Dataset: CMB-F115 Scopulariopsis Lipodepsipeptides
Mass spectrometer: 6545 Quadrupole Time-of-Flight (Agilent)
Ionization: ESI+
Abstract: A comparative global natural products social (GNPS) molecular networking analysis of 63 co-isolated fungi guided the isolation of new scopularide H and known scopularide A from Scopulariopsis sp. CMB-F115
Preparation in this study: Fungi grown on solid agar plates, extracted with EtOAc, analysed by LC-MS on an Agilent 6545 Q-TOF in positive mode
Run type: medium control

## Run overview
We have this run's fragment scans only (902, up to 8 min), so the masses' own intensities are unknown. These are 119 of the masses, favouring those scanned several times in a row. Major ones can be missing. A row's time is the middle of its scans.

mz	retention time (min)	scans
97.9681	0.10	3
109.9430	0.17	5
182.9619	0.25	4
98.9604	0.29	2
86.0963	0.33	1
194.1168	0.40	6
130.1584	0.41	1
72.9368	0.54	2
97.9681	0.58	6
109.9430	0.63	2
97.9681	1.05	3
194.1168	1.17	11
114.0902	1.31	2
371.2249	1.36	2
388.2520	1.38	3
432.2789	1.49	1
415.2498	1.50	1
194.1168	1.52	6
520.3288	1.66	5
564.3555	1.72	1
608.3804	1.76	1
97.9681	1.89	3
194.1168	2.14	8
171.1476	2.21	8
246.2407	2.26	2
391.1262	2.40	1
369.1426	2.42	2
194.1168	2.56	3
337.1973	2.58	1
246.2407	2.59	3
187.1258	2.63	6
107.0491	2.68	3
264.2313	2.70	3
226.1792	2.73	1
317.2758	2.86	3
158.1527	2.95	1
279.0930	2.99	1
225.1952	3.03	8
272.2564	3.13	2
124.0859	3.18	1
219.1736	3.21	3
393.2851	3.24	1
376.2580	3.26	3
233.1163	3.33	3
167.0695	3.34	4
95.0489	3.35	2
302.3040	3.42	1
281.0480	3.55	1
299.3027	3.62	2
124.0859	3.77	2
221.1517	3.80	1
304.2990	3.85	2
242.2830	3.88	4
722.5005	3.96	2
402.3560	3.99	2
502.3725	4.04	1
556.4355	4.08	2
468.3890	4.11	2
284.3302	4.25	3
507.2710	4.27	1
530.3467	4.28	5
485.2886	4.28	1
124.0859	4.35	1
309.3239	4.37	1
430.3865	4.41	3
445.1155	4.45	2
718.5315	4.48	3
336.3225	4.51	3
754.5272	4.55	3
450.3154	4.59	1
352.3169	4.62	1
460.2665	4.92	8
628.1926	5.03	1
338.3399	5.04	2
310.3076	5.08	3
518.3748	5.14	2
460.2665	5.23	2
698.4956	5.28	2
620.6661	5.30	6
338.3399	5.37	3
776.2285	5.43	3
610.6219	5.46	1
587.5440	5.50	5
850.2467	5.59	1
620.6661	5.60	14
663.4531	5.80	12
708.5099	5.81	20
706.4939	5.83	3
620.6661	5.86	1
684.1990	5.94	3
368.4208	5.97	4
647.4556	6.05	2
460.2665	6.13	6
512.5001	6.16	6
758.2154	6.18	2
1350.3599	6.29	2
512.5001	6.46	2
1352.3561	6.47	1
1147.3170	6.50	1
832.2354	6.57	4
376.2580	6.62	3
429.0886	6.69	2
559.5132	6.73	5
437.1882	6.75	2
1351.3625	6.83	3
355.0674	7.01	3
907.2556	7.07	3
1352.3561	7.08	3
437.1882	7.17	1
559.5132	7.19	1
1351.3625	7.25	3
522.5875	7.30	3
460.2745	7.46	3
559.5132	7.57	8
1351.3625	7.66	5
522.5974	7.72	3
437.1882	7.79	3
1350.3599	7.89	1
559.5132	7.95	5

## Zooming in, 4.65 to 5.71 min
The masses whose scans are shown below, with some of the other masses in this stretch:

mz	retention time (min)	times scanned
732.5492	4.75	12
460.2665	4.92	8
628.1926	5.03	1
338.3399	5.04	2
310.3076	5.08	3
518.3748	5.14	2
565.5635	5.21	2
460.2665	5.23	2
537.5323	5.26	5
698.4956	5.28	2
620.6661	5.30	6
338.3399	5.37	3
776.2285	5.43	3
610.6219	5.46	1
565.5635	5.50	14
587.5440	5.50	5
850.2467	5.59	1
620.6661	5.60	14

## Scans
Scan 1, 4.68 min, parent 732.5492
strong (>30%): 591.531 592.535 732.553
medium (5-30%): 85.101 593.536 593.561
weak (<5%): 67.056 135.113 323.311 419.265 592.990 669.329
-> phosphatidylethanolamine; PE 35:1; C40H78NO8P; [M+H]+.
Peak assignments:
85.101: C6H13+
591.531: C38H71O4+ loss of C2H8NO4P
732.553: precursor

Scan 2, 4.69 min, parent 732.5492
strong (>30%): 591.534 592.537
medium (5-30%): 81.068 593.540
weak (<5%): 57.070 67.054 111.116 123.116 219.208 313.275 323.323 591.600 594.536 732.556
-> Fragments are those of a phosphatidylethanolamine. Mass fits PE 35:1, C40H78NO8P, as [M+H]+.
Peak assignments:
591.534: C38H71O4+ loss of C2H8NO4P
732.556: precursor

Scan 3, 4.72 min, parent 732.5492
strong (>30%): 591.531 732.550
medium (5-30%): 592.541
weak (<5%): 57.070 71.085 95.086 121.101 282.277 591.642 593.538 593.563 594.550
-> [M+H]+ of PE 35:1, C40H78NO8P (rule-based lipid annotation).
Peak assignments:
591.531: C38H71O4+ loss of C2H8NO4P
592.541: C34H75NO4P+ loss of C6H4O4
732.550: precursor

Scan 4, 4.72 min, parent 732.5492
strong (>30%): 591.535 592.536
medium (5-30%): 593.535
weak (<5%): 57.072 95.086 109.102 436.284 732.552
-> phosphatidylethanolamine; PE 35:1; C40H78NO8P; [M+H]+.
Peak assignments:
591.535: C38H71O4+ loss of C2H8NO4P
732.552: precursor

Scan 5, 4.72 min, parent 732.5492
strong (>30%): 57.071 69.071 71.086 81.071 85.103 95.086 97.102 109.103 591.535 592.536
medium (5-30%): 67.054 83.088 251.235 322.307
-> PE 35:1, C40H78NO8P, [M+H]+; phosphatidylethanolamine by its class-specific fragments. Only the total of carbons and double bonds is known.
Peak assignments:
57.071: C4H9+
67.054: C5H7+
69.071: C5H9+
71.086: C5H11+
81.071: C6H9+
95.086: C7H11+
97.102: C7H13+
109.103: C8H13+
251.235: C17H31O+
322.307: C21H40NO+
591.535: C38H71O4+ loss of C2H8NO4P
592.536: C34H75NO4P+ loss of C6H4O4

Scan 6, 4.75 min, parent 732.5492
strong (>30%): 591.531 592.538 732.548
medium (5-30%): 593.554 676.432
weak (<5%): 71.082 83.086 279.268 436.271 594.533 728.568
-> PE 35:1, C40H78NO8P, [M+H]+; phosphatidylethanolamine by its class-specific fragments. Only the total of carbons and double bonds is known.
Peak assignments:
279.268: C19H35O+
591.531: C38H71O4+ loss of C2H8NO4P
592.538: C34H75NO4P+ loss of C6H4O4
593.554: C38H73O4+ loss of C2H6NO4P
732.548: precursor

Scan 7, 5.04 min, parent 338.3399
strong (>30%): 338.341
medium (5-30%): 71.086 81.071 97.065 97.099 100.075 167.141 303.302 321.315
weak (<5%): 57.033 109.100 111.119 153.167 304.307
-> Probably FA 22:1 amide, C22H43NO, as [M+H]+. Estimated probability 0.75.
Peak assignments:
57.033: C3H5O+
71.086: C5H11+
81.071: C6H9+
97.065: C6H9O+
100.075: C5H10NO+
109.100: C8H13+
167.141: C11H19O+ loss of C11H25N
303.302: C22H39+ loss of H2O + NH3
321.315: C22H41O+ loss of NH3
338.341: precursor

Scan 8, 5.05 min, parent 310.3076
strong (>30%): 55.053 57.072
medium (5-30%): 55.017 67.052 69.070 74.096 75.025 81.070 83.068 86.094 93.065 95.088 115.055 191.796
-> Tentative composition C20H40NO+. Estimated probability 0.57.
Peak assignments:
55.017: C3H3O+
55.053: C4H7+
69.070: C5H9+
74.096: C4H12N+
81.070: C6H9+

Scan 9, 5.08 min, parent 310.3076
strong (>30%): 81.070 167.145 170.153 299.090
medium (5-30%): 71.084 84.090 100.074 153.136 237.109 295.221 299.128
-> Small ions: 81.070 C6H9+, 71.084 C5H11+. No confident formula. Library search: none.

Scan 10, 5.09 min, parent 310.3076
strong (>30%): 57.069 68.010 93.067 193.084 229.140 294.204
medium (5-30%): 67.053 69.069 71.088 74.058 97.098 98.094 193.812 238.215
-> Small ions: 74.058 C3H8NO+, 69.069 C5H9+, 57.069 C4H9+. No confident formula. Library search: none.

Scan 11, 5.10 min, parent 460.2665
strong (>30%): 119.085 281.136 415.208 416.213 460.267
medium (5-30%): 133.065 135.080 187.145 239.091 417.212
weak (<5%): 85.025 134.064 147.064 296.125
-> Tentative composition C26H38NO6+. Estimated probability 0.59.
Peak assignments:
119.085: C9H11+
133.065: C9H9O+
135.080: C9H11O+
147.064: C6H11O4+
239.091: C12H15O5+
281.136: C15H21O5+ loss of C11H17NO
415.208: C24H31O6+ loss of C2H7N
460.267: precursor

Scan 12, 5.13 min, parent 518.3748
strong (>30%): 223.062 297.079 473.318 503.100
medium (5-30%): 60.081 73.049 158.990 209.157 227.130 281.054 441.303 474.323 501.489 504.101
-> Precursor loses C2H7N to 473.318. Small ions: 60.081 C3H10N+. No confident formula. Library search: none.

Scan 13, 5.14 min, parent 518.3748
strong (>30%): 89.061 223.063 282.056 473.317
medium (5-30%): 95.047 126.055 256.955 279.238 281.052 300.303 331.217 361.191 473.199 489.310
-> Precursor loses C2H7N to 473.317. Small ions: 89.061 C4H9O2+. No confident formula. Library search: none.

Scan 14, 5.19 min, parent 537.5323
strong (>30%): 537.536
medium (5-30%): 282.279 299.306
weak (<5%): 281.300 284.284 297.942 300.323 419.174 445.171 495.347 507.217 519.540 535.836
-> Likely formula C34H68N2O2 ([M+H]+, ion C34H69N2O2+). This scan alone may not settle the call. Estimated probability 0.93.
Structure candidates for C34H68N2O2 [M+H]+, most likely first:
N-[2-(hexadecanoylamino)ethyl]hexadecanamide, CCCCCCCCCCCCCCCC(=O)NCCNC(=O)CCCCCCCCCCCCCCC 0.45
something else 0.55
Peak assignments:
282.279: C18H36NO+
299.306: C18H39N2O+
300.323: C19H42NO+
537.536: precursor

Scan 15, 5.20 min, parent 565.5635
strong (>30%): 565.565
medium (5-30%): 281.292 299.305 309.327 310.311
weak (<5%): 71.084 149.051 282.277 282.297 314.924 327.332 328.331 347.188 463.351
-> Composition C36H73N2O2+; not identified further. This scan alone may not settle the call.

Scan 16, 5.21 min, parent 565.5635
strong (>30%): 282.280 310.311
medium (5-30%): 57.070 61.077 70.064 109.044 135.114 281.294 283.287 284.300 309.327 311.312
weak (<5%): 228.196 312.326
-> [M+H]+ of C36H72N2O2; probably N-[2-(hexadecanoylamino)ethyl]octadecanamide, CCCCCCCCCCCCCCCCCC(=O)NCCNC(=O)CCCCCCCCCCCCCCC or a near isomer. Estimated probability 0.70.
Peak assignments:
57.070: C4H9+
61.077: C2H9N2+
70.064: C4H8N+
135.114: C5H15N2O2+
281.294: C18H37N2+
282.280: C18H36NO+
309.327: C20H41N2+
310.311: C20H40NO+
312.326: C20H42NO+

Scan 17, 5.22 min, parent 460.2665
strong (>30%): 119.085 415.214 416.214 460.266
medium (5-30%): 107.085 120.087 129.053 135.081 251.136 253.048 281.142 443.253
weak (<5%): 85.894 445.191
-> Tentative composition C26H38NO6+. Estimated probability 0.59.
Peak assignments:
107.085: C8H11+
119.085: C9H11+
129.053: C6H9O3+
135.081: C9H11O+
253.048: C15H9O4+
415.214: C24H31O6+ loss of C2H7N
460.266: precursor

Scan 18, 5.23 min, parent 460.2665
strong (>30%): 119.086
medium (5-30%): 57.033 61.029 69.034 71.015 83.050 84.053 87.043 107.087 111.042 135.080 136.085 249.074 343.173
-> Small ions: 119.086 C9H11+, 107.087 C8H11+, 87.043 C4H7O2+, 61.029 C2H5O2+, 57.033 C3H5O+. No confident formula. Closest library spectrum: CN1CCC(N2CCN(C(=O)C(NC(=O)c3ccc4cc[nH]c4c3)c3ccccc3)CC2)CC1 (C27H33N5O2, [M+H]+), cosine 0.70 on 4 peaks; too weak to name it.

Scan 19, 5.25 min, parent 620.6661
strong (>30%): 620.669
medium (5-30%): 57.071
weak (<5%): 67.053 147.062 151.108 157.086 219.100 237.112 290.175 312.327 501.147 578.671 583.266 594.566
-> Small ions: 57.071 C4H9+. No confident formula. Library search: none.

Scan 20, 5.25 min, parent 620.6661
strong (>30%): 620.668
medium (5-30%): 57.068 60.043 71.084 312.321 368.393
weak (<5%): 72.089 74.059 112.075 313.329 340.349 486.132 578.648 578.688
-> Small ions: 74.059 C3H8NO+, 71.084 C5H11+, 60.043 C2H6NO+, 57.068 C4H9+. No confident formula. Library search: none.

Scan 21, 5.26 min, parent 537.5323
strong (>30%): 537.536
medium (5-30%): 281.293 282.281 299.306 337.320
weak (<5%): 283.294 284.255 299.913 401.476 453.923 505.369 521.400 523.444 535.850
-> [M+H]+ of C34H68N2O2; a weak lead is N-[2-(hexadecanoylamino)ethyl]hexadecanamide, CCCCCCCCCCCCCCCC(=O)NCCNC(=O)CCCCCCCCCCCCCCC or something close to it. Estimated probability 0.51. Class: Fatty Acyls.
Structure candidates for C34H68N2O2 [M+H]+, most likely first:
N-[2-(hexadecanoylamino)ethyl]hexadecanamide, CCCCCCCCCCCCCCCC(=O)NCCNC(=O)CCCCCCCCCCCCCCC 0.27
2-hexyl-N-[2-(2-hexyldecanoylamino)ethyl]decanamide, CCCCCCCCC(CCCCCC)C(=O)NCCNC(=O)C(CCCCCC)CCCCCCCC 0.03
something else 0.70
Peak assignments:
281.293: C18H37N2+
282.281: C18H36NO+
284.255: C17H34NO2+
299.306: C18H39N2O+
337.320: C21H41N2O+
537.536: precursor

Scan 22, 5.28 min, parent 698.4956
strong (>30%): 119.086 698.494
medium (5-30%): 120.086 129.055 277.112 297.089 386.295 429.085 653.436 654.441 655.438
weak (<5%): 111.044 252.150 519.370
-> Precursor loses C2H7N to 653.436. Formula candidates: C42H68NO7+ 0.23. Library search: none.

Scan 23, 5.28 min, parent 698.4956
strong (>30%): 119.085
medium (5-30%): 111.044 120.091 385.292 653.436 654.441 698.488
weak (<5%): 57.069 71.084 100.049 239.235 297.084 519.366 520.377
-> Precursor loses C2H7N to 653.436. Formula candidates: C42H68NO7+ 0.30. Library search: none.

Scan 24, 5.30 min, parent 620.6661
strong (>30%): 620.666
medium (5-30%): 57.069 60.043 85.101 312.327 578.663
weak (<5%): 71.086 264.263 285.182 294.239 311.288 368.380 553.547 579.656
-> Formula candidates: C42H86NO+ 0.56. Under C42H86NO+: assigned product ions: 578.663 C40H84N+, 312.327 C20H42NO+, 85.101 C6H13+, 71.086 C5H11+, 60.043 C2H6NO+, 57.069 C4H9+. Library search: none.

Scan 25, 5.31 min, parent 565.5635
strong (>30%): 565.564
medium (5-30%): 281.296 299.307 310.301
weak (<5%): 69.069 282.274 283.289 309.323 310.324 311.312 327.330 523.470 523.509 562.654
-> Composition C36H73N2O2+; not identified further. This scan alone may not settle the call.

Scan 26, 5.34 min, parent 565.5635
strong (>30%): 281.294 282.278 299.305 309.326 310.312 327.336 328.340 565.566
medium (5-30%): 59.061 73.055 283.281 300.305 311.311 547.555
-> [M+H]+ of C36H72N2O2; probably N-[2-(hexadecanoylamino)ethyl]octadecanamide, CCCCCCCCCCCCCCCCCC(=O)NCCNC(=O)CCCCCCCCCCCCCCC or a near isomer. Estimated probability 0.71.
Peak assignments:
59.061: C2H7N2+
281.294: C18H37N2+
282.278: C18H36NO+
299.305: C18H39N2O+
309.326: C20H41N2+
310.312: C20H40NO+
327.336: C20H43N2O+
547.555: C36H71N2O+ loss of H2O
565.566: precursor

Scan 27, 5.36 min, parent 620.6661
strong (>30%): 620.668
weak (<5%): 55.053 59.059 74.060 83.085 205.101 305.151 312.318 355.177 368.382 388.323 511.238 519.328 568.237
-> Small ions: 83.085 C6H11+, 74.060 C3H8NO+, 59.059 C2H7N2+, 55.053 C4H7+. Formula candidates: C42H86NO+ 0.13. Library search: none.

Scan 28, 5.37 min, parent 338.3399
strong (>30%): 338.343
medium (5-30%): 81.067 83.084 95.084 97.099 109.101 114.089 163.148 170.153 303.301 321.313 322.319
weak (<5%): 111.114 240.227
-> Probably FA 22:1 amide, C22H43NO, as [M+H]+. Estimated probability 0.75.
Peak assignments:
83.084: C6H11+
95.084: C7H11+
109.101: C8H13+
163.148: C12H19+
170.153: C10H20NO+ loss of C12H24
321.313: C22H41O+ loss of NH3
338.343: precursor

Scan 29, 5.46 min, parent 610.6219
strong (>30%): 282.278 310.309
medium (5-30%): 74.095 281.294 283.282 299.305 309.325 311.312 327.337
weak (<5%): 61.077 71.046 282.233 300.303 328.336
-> Small ions: 74.095 C4H12N+. Formula candidates: C38H80N3O2+ 0.27. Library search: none.

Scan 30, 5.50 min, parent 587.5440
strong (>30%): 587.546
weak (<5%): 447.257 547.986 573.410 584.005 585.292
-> Composition C36H72N2NaO2+; not identified further. Another ion of the same compound would help confirm this.

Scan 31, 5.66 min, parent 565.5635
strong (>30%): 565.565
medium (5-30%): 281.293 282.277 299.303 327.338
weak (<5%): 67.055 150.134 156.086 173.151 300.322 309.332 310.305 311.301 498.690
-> Likely formula C36H72N2O2 ([M+H]+, ion C36H73N2O2+). Estimated probability 0.77.
Structure candidates for C36H72N2O2 [M+H]+, most likely first:
N-[2-(hexadecanoylamino)ethyl]octadecanamide, CCCCCCCCCCCCCCCCCC(=O)NCCNC(=O)CCCCCCCCCCCCCCC 0.44
N-[4-(hexadecanoylamino)butyl]hexadecanamide, CCCCCCCCCCCCCCCC(=O)NCCCCNC(=O)CCCCCCCCCCCCCCC 0.08
something else 0.48
Peak assignments:
67.055: C5H7+
281.293: C18H37N2+
282.277: C18H36NO+
299.303: C18H39N2O+
327.338: C20H43N2O+
565.565: precursor

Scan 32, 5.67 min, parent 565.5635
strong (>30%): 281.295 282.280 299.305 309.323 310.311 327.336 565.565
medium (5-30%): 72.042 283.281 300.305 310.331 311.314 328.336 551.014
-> [M+H]+ of C36H72N2O2; a weak lead is N-[2-(hexadecanoylamino)ethyl]octadecanamide, CCCCCCCCCCCCCCCCCC(=O)NCCNC(=O)CCCCCCCCCCCCCCC or something close to it. Estimated probability 0.70.
Peak assignments:
281.295: C18H37N2+
282.280: C18H36NO+
299.305: C18H39N2O+
309.323: C20H41N2+
310.311: C20H40NO+
327.336: C20H43N2O+
565.565: precursor

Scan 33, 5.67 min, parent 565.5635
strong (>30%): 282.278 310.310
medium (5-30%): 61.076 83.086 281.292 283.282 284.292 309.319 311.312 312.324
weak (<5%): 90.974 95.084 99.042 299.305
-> [M+H]+ of C36H72N2O2; probably N-[2-(hexadecanoylamino)ethyl]octadecanamide, CCCCCCCCCCCCCCCCCC(=O)NCCNC(=O)CCCCCCCCCCCCCCC or a near isomer. Estimated probability 0.75. Class: Fatty Acyls.
Peak assignments:
61.076: C2H9N2+
83.086: C6H11+
95.084: C7H11+
282.278: C18H36NO+
299.305: C18H39N2O+
310.310: C20H40NO+
312.324: C20H42NO+

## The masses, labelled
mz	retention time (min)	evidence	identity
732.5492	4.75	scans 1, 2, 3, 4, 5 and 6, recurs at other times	PE 35:1, C40H78NO8P [M+H]+ (perhaps background, or a peak's tail)
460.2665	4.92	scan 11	tentatively C26H38NO6+
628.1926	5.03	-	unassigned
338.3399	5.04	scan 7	likely FA 22:1 amide, C22H43NO [M+H]+, usually a lab contaminant
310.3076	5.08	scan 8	tentatively C20H40NO+
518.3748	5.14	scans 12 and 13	unassigned
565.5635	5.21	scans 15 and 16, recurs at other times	likely N-[2-(hexadecanoylamino)ethyl]octadecanamide or an isomer, C36H72N2O2 [M+H]+, usually a lab contaminant (perhaps background, or a peak's tail)
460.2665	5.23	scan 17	tentatively C26H38NO6+
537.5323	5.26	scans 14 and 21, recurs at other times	tentatively N-[2-(hexadecanoylamino)ethyl]hexadecanamide or an isomer, C34H68N2O2 [M+H]+, usually a lab contaminant (perhaps background, or a peak's tail)
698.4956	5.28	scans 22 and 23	unassigned
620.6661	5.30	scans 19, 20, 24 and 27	unassigned
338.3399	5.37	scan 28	likely FA 22:1 amide, C22H43NO [M+H]+, usually a lab contaminant
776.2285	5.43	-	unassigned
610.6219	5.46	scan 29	unassigned
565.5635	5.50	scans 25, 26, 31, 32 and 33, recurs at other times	likely N-[2-(hexadecanoylamino)ethyl]octadecanamide or an isomer, C36H72N2O2 [M+H]+, usually a lab contaminant (perhaps background, or a peak's tail)
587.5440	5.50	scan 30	probably C36H72N2NaO2+
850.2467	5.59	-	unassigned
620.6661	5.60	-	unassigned